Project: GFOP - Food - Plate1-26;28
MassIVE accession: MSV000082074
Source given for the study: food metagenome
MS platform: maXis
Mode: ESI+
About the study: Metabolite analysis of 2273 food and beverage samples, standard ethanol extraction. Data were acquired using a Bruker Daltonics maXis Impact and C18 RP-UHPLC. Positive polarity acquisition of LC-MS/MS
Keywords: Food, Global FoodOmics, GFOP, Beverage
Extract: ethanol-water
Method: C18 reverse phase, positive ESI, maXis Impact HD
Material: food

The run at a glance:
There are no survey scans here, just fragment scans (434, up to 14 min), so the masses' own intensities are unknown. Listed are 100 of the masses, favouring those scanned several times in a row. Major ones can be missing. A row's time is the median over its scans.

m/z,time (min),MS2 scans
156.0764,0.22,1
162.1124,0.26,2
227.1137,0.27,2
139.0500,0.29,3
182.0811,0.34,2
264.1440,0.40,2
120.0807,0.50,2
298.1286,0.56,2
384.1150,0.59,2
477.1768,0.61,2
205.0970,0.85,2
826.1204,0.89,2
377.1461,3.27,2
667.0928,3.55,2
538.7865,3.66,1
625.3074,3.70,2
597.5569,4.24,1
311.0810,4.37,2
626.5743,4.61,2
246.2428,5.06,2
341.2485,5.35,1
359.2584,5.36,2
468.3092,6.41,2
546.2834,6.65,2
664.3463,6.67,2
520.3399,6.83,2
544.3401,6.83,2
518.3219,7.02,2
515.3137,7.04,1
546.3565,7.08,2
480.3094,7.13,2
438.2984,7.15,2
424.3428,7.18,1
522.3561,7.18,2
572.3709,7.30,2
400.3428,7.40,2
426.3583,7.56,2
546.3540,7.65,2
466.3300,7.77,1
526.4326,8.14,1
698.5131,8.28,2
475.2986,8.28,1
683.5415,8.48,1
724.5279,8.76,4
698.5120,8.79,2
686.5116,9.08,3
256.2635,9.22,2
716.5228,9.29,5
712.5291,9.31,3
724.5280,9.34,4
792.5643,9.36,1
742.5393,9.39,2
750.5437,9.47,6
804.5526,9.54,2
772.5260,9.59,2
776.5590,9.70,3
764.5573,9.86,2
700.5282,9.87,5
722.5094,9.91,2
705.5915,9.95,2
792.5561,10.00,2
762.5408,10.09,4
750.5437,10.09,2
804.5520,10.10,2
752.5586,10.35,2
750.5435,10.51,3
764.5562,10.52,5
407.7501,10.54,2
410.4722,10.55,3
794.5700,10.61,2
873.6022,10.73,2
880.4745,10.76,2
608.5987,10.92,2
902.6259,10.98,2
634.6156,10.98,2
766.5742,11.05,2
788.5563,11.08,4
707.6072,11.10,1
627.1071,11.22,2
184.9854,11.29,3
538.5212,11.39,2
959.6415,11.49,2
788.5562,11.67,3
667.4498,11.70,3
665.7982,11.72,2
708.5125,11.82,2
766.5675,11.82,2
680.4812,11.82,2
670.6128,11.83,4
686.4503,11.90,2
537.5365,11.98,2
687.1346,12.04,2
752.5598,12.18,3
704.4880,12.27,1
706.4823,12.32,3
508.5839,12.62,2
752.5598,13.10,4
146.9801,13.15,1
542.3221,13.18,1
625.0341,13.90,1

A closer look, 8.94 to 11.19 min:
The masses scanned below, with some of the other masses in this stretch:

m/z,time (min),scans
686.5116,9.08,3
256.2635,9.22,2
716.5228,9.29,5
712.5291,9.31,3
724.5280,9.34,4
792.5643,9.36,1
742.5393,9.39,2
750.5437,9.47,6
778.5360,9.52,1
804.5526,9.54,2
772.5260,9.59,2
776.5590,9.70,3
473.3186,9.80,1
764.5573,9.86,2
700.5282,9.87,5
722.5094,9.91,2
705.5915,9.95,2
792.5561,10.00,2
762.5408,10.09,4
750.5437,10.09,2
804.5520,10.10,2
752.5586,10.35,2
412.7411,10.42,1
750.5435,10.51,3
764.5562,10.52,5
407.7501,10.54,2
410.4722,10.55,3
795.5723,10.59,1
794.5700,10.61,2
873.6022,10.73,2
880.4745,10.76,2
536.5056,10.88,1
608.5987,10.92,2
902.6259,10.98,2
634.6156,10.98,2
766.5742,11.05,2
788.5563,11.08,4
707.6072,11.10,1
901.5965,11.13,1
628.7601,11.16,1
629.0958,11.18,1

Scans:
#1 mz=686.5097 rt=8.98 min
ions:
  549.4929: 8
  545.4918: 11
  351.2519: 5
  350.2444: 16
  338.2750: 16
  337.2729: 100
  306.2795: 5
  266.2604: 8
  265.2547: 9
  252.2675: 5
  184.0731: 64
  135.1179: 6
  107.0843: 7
Ion formula C38H73NO7P+; adduct and structure open. (p = 0.97). Class: Glycerophospholipids.
Peak assignments:
  545.4918 = C36H65O3+ loss of C2H8NO4P
  351.2519 = C21H35O4+
  350.2444 = C17H37NO4P+
  337.2729 = C21H37O3+
  306.2795 = C20H36NO+
  252.2675 = C17H34N+

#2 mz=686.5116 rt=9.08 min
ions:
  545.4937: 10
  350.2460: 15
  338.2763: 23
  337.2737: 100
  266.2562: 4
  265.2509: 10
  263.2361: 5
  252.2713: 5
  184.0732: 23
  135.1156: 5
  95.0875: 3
Ion formula C38H73NO7P+; adduct and structure open. (p = 0.97). Class: Glycerophospholipids.
Peak assignments:
  545.4937 = C36H65O3+ loss of C2H8NO4P
  337.2737 = C21H37O3+
  263.2361 = C18H31O+

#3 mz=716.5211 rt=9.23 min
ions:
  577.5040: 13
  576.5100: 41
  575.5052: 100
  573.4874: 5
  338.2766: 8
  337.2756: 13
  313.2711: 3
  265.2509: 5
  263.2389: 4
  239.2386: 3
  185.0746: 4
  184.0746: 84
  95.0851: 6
Ion formula C39H75NO8P+; adduct and structure open. (p = 1.00). Class: Glycerophospholipids.
Peak assignments:
  575.5052 = C37H67O4+ loss of C2H8NO4P
  573.4874 = C37H65O4+
  337.2756 = C24H35N+•
  95.0851 = C7H11+

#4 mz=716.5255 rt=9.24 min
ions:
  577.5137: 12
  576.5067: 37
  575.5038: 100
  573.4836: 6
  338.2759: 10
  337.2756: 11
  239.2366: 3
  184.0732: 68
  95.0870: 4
Ion formula C39H75NO8P+; adduct and structure open. (p = 1.00). Class: Glycerophospholipids.
Peak assignments:
  575.5038 = C37H67O4+ loss of C2H8NO4P
  337.2756 = C24H35N+•

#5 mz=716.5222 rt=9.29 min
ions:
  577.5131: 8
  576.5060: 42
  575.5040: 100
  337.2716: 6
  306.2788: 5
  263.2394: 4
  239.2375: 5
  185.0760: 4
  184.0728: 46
Ion formula C39H75NO8P+; adduct and structure open. (p = 1.00). Class: Glycerophospholipids.
Peak assignments:
  575.5040 = C37H67O4+ loss of C2H8NO4P
  306.2788 = C20H36NO+
  239.2375 = C16H31O+

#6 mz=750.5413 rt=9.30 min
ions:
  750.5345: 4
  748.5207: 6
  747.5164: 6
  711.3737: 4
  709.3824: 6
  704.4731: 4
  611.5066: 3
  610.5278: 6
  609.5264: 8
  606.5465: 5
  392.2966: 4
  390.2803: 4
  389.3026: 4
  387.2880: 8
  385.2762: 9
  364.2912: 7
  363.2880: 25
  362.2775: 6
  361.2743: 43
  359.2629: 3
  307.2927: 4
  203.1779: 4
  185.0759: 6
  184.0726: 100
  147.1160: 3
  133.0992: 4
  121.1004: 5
Ion formula C43H77NO7P+; adduct and structure open. (p = 0.95). Class: Glycerophospholipids.
Peak assignments:
  750.5345 = C43H77NO7P+ (precursor)
  609.5264 = C41H69O3+ loss of C2H8NO4P
  606.5465 = C38H72NO4+ loss of C5H5O3P
  390.2803 = C27H36NO+
  387.2880 = C25H39O3+
  363.2880 = C23H39O3+
  361.2743 = C23H37O3+
  121.1004 = C9H13+

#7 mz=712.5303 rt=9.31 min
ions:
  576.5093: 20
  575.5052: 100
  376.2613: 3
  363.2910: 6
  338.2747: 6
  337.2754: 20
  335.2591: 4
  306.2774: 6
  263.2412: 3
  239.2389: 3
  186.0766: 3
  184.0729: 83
ether phosphatidylcholine; PC O-32:4; C40H74NO7P; [M+H]+.
Peak assignments:
  575.5052 = C37H67O4+ loss of C3H8NO3P
  337.2754 = C24H35N+•
  335.2591 = C21H35O3+
  306.2774 = C20H36NO+

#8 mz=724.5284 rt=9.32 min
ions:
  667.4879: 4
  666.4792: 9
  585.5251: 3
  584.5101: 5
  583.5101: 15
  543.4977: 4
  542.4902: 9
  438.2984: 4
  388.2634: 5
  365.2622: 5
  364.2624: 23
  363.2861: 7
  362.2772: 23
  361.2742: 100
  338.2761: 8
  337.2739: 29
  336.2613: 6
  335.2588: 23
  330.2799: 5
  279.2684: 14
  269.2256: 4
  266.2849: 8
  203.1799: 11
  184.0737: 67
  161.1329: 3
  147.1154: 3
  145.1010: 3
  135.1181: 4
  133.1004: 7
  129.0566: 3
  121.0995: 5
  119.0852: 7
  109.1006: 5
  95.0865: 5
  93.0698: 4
Ion formula C41H75NO7P+; adduct and structure open. (p = 1.00). Class: Glycerophospholipids.
Peak assignments:
  583.5101 = C39H67O3+ loss of C2H8NO4P
  438.2984 = C21H45NO6P+
  388.2634 = C27H34NO+
  361.2742 = C23H37O3+
  337.2739 = C21H37O3+
  335.2588 = C21H35O3+
  330.2799 = C22H36NO+
  279.2684 = C19H35O+
  266.2849 = C18H36N+
  203.1799 = C15H23+
  133.1004 = C10H13+
  119.0852 = C9H11+
  109.1006 = C8H13+
  93.0698 = C7H9+

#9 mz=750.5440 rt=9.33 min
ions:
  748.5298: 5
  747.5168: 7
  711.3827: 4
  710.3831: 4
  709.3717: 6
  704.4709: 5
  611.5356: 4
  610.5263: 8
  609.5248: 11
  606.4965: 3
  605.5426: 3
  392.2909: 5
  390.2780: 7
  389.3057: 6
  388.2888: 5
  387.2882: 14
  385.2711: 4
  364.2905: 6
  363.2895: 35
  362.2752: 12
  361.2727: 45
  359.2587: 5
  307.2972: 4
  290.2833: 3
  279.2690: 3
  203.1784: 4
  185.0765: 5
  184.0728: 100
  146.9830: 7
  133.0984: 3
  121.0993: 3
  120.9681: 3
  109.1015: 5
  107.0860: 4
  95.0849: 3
Ion formula C43H77NO7P+; adduct and structure open. (p = 0.99). Class: Glycerophospholipids.
Peak assignments:
  609.5248 = C41H69O3+ loss of C2H8NO4P
  392.2909 = C20H43NO4P+
  389.3057 = C25H41O3+
  387.2882 = C25H39O3+
  363.2895 = C23H39O3+
  361.2727 = C23H37O3+
  359.2587 = C23H35O3+
  109.1015 = C8H13+
  107.0860 = C8H11+

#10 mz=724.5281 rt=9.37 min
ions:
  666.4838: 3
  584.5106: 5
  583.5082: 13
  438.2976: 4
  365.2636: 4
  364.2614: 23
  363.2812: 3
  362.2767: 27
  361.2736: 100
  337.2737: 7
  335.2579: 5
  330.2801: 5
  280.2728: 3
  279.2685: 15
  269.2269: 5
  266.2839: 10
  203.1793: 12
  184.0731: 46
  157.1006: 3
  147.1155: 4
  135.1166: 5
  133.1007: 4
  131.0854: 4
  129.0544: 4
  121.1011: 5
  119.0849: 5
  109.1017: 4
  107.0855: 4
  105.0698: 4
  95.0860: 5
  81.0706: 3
Ion formula C41H75NO7P+; adduct and structure open. (p = 1.00). Class: Glycerophospholipids.
Peak assignments:
  583.5082 = C39H67O3+ loss of C2H8NO4P
  361.2736 = C23H37O3+
  337.2737 = C21H37O3+
  335.2579 = C21H35O3+
  330.2801 = C22H36NO+
  279.2685 = C19H35O+
  269.2269 = C20H29+
  266.2839 = C18H36N+
  203.1793 = C15H23+
  135.1166 = C10H15+
  133.1007 = C10H13+
  129.0544 = C6H9O3+
  121.1011 = C9H13+
  119.0849 = C9H11+
  107.0855 = C8H11+
  105.0698 = C8H9+
  95.0860 = C7H11+

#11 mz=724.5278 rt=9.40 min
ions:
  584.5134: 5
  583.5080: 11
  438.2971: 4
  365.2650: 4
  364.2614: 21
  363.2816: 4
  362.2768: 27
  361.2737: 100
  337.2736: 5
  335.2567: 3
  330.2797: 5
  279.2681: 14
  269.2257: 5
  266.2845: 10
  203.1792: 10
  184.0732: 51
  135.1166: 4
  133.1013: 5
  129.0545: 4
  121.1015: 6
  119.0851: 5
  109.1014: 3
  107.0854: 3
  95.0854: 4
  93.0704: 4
Ion formula C41H75NO7P+; adduct and structure open. (p = 1.00). Class: Glycerophospholipids.
Peak assignments:
  583.5080 = C39H67O3+ loss of C2H8NO4P
  438.2971 = C21H45NO6P+
  361.2737 = C23H37O3+
  337.2736 = C21H37O3+
  330.2797 = C22H36NO+
  279.2681 = C19H35O+
  269.2257 = C20H29+
  266.2845 = C18H36N+
  203.1792 = C15H23+
  133.1013 = C10H13+
  129.0545 = C6H9O3+
  121.1015 = C9H13+
  119.0851 = C9H11+
  95.0854 = C7H11+

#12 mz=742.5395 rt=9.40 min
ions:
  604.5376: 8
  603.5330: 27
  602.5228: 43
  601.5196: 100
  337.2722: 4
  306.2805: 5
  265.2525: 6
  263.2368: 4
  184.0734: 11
Ion formula C41H77NO8P+; adduct and structure open. (p = 0.99). Class: Glycerophospholipids.
Peak assignments:
  603.5330 = C39H71O4+ loss of C2H6NO4P
  601.5196 = C39H69O4+ loss of C2H8NO4P
  265.2525 = C18H33O+
  263.2368 = C18H31O+

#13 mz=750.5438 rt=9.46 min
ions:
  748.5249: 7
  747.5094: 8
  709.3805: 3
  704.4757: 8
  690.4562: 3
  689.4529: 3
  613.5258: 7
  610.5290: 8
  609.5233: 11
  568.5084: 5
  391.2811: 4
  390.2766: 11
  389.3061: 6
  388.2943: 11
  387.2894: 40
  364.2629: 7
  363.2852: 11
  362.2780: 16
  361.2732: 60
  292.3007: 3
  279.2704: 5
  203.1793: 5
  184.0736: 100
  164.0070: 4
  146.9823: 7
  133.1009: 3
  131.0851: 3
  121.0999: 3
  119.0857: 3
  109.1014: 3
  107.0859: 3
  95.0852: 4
Ion formula C43H77NO7P+; adduct and structure open. (p = 0.99). Class: Glycerophospholipids.
Peak assignments:
  610.5290 = C37H73NO3P+ loss of C6H4O4
  609.5233 = C41H69O3+ loss of C2H8NO4P
  568.5084 = C38H66NO2+ loss of C5H11O5P
  390.2766 = C20H41NO4P+
  389.3061 = C25H41O3+
  387.2894 = C25H39O3+
  364.2629 = C25H34NO+
  361.2732 = C23H37O3+
  203.1793 = C15H23+

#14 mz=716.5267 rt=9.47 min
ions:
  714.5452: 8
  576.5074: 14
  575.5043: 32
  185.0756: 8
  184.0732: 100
Ion formula C39H75NO8P+; adduct and structure open. (p = 1.00). Class: Glycerophospholipids.
Peak assignments:
  575.5043 = C37H67O4+ loss of C2H8NO4P

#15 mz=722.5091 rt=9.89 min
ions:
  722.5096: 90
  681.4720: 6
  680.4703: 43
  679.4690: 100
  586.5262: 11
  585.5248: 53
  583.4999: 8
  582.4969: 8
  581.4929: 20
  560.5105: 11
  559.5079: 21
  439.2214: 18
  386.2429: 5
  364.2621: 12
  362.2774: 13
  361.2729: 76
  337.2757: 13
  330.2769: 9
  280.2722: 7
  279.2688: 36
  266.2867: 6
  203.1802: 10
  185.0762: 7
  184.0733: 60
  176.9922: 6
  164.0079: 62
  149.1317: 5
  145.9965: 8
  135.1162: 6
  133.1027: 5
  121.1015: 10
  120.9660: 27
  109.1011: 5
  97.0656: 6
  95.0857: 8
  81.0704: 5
Ion formula probably C39H74NNaO7P+. (p = 0.89). Class: Glycerophospholipids.
Peak assignments:
  722.5096 = C39H74NNaO7P+ (precursor)
  679.4690 = C37H69NaO7P+ loss of C2H5N
  439.2214 = C21H37NaO6P+
  386.2429 = C18H38NNaO4P+
  361.2729 = C23H37O3+
  337.2757 = C24H35N+•
  330.2769 = C20H37NNaO+
  279.2688 = C19H35O+
  176.9922 = C3H7NaO5P+
  164.0079 = C2H8NNaO4P+
  149.1317 = C11H17+
  135.1162 = C10H15+
  121.1015 = C9H13+
  109.1011 = C8H13+
  97.0656 = C6H9O+
  95.0857 = C7H11+
  81.0704 = C6H9+

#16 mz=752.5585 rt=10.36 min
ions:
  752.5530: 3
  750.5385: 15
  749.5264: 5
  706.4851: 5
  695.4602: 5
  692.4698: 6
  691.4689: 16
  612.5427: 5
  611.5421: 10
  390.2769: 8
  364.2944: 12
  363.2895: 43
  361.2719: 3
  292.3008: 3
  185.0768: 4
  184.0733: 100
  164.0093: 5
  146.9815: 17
Ion formula probably C43H79NO7P+. (p = 0.84). Class: Glycerophospholipids.
Peak assignments:
  752.5530 = C43H79NO7P+ (precursor)
  363.2895 = C23H39O3+

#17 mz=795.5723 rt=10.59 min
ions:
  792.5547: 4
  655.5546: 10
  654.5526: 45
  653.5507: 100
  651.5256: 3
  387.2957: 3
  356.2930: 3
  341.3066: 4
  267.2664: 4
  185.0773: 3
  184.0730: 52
Ion formula C45H81NO8P+; adduct and structure open. (p = 0.98) Class: Glycerophospholipids. What was isolated is the M+1 isotope of that ion.

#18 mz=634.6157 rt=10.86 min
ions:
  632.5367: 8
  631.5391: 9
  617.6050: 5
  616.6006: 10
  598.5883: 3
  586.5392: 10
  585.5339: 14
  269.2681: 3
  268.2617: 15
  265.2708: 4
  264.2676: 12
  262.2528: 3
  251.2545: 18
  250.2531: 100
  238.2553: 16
Candidate ion formulas, none certain: C41H80NO3+ 0.29.

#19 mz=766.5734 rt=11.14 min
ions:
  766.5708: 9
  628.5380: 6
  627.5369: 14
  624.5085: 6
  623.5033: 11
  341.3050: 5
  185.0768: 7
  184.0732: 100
[M+H]+ of PC O-36:5, C44H80NO7P (rule-based lipid annotation).
Peak assignments:
  766.5708 = C44H81NO7P+ (precursor)
  627.5369 = C41H71O4+ loss of C3H10NO3P
  341.3050 = C21H41O3+

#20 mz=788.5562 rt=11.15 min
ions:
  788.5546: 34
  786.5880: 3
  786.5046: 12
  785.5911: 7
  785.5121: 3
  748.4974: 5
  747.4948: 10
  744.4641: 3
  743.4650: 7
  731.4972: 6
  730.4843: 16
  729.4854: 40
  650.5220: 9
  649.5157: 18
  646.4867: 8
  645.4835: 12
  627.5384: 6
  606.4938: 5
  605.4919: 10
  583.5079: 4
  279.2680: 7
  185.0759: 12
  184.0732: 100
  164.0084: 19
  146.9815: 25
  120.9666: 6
Comes out with scan 19, and together they fit one molecule, C44H80NO7P, as [M+H]+ there and [M+Na]+ here. So this ion is probably C44H80NNaO7P+.
Peak assignments:
  788.5546 = C44H80NNaO7P+ (precursor)
  731.4972 = C41H73NaO7P+ loss of C3H7N
  729.4854 = C41H71NaO7P+ loss of C3H9N
  279.2680 = C19H35O+
  164.0084 = C2H8NNaO4P+
  146.9815 = C2H5NaO4P+

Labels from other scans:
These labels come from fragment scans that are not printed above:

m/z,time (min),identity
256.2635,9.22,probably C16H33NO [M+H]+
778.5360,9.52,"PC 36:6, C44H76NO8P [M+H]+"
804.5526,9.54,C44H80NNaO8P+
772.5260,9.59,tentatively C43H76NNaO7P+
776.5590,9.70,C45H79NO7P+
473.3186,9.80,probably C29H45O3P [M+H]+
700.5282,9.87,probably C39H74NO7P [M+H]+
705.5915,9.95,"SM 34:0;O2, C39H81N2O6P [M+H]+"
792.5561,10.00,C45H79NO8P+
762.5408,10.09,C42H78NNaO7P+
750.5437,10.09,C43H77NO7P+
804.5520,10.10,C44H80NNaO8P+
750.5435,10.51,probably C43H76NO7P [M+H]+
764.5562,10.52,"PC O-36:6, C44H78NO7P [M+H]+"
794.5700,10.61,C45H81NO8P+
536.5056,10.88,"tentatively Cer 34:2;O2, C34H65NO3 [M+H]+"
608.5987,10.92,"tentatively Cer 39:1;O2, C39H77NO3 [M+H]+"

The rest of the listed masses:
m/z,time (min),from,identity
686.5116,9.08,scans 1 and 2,C38H73NO7P+
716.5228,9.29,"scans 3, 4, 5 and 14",C39H75NO8P+
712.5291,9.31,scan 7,"PC O-32:4, C40H74NO7P [M+H]+"
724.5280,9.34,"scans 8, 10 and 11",C41H75NO7P+
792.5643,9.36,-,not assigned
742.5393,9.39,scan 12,C41H77NO8P+
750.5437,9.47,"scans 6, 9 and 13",C43H77NO7P+
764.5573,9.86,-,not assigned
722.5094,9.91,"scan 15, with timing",probably [M+Na]+ of the molecule that gives 700.5282 (C39H74NO7P)
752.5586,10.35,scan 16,tentatively C43H79NO7P+
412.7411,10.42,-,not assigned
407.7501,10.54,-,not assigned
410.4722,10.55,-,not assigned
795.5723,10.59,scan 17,perhaps an isotope peak of C45H81NO8P+
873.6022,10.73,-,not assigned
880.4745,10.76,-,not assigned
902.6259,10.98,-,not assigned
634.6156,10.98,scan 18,not assigned
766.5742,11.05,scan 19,"PC O-36:5, C44H80NO7P [M+H]+"
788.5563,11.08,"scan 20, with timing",probably [M+Na]+ of the molecule that gives 766.5742 (PC O-36:5)
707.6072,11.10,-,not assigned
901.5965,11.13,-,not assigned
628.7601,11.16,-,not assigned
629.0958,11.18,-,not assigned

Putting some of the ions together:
- At 9.87 min, 2 masses probably come from one molecule, C39H74NO7P: 700.5282 [M+H]+ and 722.5094 [M+Na]+.
- At 11.05 min, 2 masses probably come from one molecule, PC O-36:5 (C44H80NO7P): 766.5742 [M+H]+ and 788.5563 [M+Na]+.